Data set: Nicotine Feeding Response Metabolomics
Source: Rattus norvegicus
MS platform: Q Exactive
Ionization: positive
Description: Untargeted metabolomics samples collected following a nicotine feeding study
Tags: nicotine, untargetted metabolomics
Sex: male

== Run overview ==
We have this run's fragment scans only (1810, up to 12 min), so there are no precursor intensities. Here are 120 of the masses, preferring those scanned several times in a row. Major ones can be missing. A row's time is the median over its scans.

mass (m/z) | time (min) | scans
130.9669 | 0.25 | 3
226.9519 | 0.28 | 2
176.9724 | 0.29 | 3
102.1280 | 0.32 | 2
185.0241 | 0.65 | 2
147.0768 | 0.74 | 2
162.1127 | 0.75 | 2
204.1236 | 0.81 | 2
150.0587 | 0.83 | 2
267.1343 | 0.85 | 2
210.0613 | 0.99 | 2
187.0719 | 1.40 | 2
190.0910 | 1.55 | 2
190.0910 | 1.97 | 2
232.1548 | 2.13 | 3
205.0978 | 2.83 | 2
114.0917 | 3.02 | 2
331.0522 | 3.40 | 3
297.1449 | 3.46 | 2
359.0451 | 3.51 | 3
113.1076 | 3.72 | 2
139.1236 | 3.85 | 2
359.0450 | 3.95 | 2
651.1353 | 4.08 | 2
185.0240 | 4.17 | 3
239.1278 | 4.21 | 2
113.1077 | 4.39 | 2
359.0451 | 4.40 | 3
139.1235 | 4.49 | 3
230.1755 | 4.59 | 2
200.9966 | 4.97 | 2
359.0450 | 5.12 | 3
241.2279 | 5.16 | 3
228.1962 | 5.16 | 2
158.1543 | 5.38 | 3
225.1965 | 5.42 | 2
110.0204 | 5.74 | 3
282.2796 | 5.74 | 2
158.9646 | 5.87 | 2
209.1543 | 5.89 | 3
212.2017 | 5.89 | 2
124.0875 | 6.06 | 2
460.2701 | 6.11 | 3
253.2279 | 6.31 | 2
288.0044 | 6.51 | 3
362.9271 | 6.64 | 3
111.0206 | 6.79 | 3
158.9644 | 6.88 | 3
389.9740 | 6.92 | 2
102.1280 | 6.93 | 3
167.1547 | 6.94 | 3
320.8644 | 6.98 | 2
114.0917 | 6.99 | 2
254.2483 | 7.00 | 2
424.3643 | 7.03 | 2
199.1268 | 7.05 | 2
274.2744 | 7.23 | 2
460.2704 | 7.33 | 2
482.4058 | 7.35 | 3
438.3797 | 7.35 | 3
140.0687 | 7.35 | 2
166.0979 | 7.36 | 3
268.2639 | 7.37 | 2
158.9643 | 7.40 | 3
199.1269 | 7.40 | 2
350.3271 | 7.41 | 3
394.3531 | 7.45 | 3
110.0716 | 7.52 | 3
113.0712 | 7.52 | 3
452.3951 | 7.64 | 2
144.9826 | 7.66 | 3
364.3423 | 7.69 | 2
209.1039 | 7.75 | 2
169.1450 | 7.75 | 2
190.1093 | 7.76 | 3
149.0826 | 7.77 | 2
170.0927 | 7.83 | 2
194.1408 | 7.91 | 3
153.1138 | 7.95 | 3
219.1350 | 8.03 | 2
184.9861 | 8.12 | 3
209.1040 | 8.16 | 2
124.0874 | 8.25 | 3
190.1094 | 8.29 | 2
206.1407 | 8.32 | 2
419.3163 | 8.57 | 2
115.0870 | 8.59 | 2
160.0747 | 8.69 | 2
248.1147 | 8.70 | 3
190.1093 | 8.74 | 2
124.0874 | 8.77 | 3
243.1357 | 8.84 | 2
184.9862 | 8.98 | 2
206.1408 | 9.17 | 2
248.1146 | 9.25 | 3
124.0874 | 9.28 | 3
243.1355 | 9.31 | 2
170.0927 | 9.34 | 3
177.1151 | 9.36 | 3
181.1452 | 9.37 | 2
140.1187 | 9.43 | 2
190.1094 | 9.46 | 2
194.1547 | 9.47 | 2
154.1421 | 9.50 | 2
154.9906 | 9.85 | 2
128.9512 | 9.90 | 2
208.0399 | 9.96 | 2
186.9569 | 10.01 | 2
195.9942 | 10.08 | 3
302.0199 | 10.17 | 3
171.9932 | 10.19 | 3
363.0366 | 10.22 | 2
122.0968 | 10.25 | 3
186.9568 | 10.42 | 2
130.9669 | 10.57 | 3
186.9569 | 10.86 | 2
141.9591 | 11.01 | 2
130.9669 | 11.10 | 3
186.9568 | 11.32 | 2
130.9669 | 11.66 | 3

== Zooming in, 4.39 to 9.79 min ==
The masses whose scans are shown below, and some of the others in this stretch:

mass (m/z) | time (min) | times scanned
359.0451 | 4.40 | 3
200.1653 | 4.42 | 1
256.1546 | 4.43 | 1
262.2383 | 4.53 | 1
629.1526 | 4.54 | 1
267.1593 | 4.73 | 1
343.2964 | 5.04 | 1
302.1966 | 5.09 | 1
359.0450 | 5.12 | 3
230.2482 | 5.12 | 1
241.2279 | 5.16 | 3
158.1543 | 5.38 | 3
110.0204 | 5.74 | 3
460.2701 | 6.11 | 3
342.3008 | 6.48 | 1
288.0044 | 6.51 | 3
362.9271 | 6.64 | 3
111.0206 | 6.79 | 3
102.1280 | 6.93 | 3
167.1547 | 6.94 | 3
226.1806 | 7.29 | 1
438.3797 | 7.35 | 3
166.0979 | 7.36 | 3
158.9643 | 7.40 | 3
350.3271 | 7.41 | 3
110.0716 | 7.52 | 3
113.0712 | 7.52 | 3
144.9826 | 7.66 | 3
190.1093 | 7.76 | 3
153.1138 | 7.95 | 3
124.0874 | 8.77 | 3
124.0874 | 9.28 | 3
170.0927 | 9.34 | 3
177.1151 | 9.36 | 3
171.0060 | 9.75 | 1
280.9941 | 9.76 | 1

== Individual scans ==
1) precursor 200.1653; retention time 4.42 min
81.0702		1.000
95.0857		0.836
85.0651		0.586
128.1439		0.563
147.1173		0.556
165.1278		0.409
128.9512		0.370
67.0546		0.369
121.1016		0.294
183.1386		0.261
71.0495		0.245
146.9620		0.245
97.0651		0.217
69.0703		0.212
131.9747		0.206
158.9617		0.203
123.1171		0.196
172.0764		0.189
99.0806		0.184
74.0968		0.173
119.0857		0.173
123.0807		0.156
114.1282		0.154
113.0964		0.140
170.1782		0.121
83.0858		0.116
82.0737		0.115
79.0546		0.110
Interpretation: Composition C11H22NO2+; not identified further. (p = 0.96).
Assigned peaks: 67.0546: C5H7+; 69.0703: C5H9+; 71.0495: C4H7O+; 79.0546: C6H7+; 81.0702: C6H9+; 83.0858: C6H11+; 85.0651: C5H9O+; 95.0857: C7H11+; 97.0651: C6H9O+; 99.0806: C6H11O+; 113.0964: C7H13O+ (loss of C4H9NO); 119.0857: C9H11+; 121.1016: C9H13+; 123.0807: C8H11O+; 123.1171: C9H15+ (loss of C2H7NO2); 147.1173: C11H15+ (loss of 2 H2O + NH3); 165.1278: C11H17O+ (loss of H2O + NH3); 183.1386: C11H19O2+ (loss of NH3)

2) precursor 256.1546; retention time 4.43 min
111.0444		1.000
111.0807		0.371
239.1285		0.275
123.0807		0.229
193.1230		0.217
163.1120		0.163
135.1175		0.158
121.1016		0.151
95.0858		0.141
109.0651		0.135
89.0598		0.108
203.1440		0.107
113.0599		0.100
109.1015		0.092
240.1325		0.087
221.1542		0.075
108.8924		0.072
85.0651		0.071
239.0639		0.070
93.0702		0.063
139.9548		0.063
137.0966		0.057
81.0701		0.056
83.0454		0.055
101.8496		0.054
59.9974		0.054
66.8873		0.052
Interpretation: Likely formula C13H18O4 ([M+NH4]+, ion C13H22NO4+). (p = 0.84).
Assigned peaks: 81.0701: C6H9+; 85.0651: C5H9O+; 89.0598: C4H9O2+; 93.0702: C7H9+; 95.0858: C7H11+; 109.0651: C7H9O+; 109.1015: C8H13+; 111.0444: C6H7O2+; 111.0807: C7H11O+; 113.0599: C6H9O2+; 121.1016: C9H13+; 123.0807: C8H11O+; 135.1175: C10H15+; 137.0966: C9H13O+; 163.1120: C11H15O+ (loss of C2H7NO3); 193.1230: C12H17O2+ (loss of CH5NO2); 239.1285: C13H19O4+ (loss of NH3)

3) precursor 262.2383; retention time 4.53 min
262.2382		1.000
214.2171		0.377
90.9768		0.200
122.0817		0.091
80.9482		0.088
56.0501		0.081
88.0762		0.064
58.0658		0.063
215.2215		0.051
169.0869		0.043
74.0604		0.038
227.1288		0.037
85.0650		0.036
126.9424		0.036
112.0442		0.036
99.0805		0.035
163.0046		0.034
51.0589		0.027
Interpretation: Composition C14H32NO3+; not identified further. (p = 0.94). Class: Organonitrogen compounds.
Assigned peaks: 56.0501: C3H6N+; 58.0658: C3H8N+; 74.0604: C3H8NO+; 85.0650: C5H9O+; 88.0762: C4H10NO+; 99.0805: C6H11O+; 122.0817: C4H12NO3+; 214.2171: C13H28NO+ (loss of CH4O2); 262.2382: C14H32NO3+ precursor
Chance of each structure for C14H32NO3 [M]+: CCCCCCCCCC[N+](O)(CCO)CCO (in silico) 0.15; none of these 0.85

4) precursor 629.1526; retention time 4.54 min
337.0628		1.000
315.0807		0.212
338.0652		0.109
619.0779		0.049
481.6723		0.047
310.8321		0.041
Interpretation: Tentative formulas, best first: C30H29O15+ 0.38.

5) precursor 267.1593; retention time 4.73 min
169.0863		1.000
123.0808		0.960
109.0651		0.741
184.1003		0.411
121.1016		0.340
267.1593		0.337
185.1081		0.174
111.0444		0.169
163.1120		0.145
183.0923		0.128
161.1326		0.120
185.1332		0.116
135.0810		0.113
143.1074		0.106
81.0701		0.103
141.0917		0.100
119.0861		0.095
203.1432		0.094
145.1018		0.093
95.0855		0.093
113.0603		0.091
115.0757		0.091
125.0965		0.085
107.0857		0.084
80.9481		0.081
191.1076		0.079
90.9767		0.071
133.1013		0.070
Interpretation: Composition C15H23O4+; not identified further. (p = 1.00).
Assigned peaks: 81.0701: C6H9+; 95.0855: C7H11+; 107.0857: C8H11+; 109.0651: C7H9O+; 111.0444: C6H7O2+; 113.0603: C6H9O2+; 115.0757: C6H11O2+; 119.0861: C9H11+; 121.1016: C9H13+; 123.0808: C8H11O+; 125.0965: C8H13O+; 133.1013: C10H13+; 135.0810: C9H11O+; 141.0917: C8H13O2+; 143.1074: C8H15O2+; 145.1018: C11H13+; 161.1326: C12H17+; 163.1120: C11H15O+; 169.0863: C9H13O3+ (loss of C6H10O); 185.1332: C14H17+; 191.1076: C12H15O2+ (loss of C3H8O2); 203.1432: C14H19O+ (loss of CH2O2 + H2O); 267.1593: C15H23O4+ precursor

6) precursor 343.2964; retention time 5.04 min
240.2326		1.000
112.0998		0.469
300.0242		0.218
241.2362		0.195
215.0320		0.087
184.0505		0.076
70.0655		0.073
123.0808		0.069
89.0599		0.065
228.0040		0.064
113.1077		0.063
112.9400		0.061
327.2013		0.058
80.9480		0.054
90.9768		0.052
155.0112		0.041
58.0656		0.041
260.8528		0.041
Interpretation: Tentative composition C19H39N2O3+. (p = 0.88). Class: Carboxylic acids and derivatives.
Assigned peaks: 58.0656: C3H8N+; 70.0655: C4H8N+; 113.1077: C6H13N2+; 123.0808: C8H11O+; 240.2326: C15H30NO+

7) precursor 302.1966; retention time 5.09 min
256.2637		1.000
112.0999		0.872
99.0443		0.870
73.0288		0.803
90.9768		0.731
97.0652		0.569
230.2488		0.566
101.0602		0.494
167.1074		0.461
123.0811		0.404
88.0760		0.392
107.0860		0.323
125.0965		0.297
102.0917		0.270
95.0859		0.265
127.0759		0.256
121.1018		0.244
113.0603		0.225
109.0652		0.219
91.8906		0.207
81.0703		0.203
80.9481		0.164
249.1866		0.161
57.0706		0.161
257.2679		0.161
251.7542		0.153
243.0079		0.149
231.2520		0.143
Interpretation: Composition C15H28NO5+; not identified further. A better scan would help confirm this. (p = 0.93).
Assigned peaks: 57.0706: C4H9+; 73.0288: C3H5O2+; 81.0703: C6H9+; 95.0859: C7H11+; 97.0652: C6H9O+; 99.0443: C5H7O2+; 101.0602: C5H9O2+; 107.0860: C8H11+; 109.0652: C7H9O+; 113.0603: C6H9O2+; 121.1018: C9H13+; 123.0811: C8H11O+; 125.0965: C8H13O+; 127.0759: C7H11O2+; 167.1074: C10H15O2+

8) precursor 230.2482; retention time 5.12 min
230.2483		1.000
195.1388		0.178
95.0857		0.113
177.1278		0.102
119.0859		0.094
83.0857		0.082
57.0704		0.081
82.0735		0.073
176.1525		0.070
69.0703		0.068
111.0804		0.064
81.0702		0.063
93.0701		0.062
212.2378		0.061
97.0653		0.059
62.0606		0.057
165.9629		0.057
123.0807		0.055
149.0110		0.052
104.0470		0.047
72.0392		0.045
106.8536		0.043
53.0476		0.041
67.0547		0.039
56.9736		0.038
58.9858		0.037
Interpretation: Likely formula C14H31NO ([M+H]+, ion C14H32NO+).

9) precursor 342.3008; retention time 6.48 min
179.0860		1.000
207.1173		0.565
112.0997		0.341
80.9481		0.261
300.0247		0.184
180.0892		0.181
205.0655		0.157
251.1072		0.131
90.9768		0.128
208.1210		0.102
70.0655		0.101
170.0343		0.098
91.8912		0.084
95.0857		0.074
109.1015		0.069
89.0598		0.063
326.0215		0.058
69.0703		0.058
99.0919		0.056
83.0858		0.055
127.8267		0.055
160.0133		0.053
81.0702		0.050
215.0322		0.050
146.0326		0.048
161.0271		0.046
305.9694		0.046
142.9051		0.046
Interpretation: Tentative composition C20H40NO3+. A better scan would help confirm this. Some main peaks are unassigned, so the spectrum may be mixed.

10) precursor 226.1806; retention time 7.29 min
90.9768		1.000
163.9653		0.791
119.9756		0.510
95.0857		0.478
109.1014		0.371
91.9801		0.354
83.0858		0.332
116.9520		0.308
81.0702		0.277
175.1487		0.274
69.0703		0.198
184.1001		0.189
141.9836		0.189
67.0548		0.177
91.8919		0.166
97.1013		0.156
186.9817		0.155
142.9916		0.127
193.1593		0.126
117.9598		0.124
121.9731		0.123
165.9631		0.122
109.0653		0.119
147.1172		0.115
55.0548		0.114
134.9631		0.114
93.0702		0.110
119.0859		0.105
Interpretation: Tentative composition C13H24NO2+. This ion alone may not settle the call. Some main peaks are unassigned, so the spectrum may be mixed.

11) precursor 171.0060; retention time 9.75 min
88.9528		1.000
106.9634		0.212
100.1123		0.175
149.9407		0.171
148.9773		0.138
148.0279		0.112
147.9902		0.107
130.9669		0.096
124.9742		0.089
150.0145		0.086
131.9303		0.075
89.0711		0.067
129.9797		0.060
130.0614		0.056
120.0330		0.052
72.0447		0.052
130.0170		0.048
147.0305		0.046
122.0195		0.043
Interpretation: Likely inorganic or metal-containing ion. (p = 0.80)

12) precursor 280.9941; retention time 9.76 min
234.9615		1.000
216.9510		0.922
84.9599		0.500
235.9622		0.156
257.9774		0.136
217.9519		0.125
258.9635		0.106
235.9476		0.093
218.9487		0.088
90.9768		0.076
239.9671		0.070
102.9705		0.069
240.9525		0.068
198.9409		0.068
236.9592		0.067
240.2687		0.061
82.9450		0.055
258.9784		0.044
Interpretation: Likely inorganic or metal-containing ion. (p = 0.80)

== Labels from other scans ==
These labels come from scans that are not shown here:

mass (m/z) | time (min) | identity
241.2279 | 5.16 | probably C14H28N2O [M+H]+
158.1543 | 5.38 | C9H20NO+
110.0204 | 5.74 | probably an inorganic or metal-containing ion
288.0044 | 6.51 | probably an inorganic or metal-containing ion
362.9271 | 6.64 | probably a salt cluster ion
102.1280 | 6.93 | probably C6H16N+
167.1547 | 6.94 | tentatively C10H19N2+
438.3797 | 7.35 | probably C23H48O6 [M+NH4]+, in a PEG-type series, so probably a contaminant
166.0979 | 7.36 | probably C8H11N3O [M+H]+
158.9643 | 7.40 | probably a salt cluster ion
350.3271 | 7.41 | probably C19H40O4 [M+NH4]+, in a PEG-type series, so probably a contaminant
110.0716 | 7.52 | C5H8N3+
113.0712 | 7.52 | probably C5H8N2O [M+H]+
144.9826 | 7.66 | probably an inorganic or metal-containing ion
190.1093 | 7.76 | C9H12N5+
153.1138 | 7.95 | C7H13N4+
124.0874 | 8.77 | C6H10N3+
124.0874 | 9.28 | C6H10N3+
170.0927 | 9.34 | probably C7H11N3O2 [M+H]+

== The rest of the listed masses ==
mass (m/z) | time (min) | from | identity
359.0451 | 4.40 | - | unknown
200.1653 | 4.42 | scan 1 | C11H22NO2+
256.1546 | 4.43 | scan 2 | probably C13H18O4 [M+NH4]+
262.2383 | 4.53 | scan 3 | C14H32NO3+
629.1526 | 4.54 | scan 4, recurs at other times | unknown (perhaps background, or a peak's tail)
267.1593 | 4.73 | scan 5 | C15H23O4+
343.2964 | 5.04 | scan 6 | tentatively C19H39N2O3+
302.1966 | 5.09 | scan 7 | probably C15H28NO5+
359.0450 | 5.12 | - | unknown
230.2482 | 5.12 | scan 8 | probably C14H31NO [M+H]+
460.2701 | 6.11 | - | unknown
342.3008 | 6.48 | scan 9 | tentatively C20H40NO3+ (the spectrum may be mixed)
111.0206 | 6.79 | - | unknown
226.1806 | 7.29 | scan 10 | tentatively C13H24NO2+ (the spectrum may be mixed)
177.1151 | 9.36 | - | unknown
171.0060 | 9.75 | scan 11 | probably an inorganic or metal-containing ion
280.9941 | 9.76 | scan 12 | probably an inorganic or metal-containing ion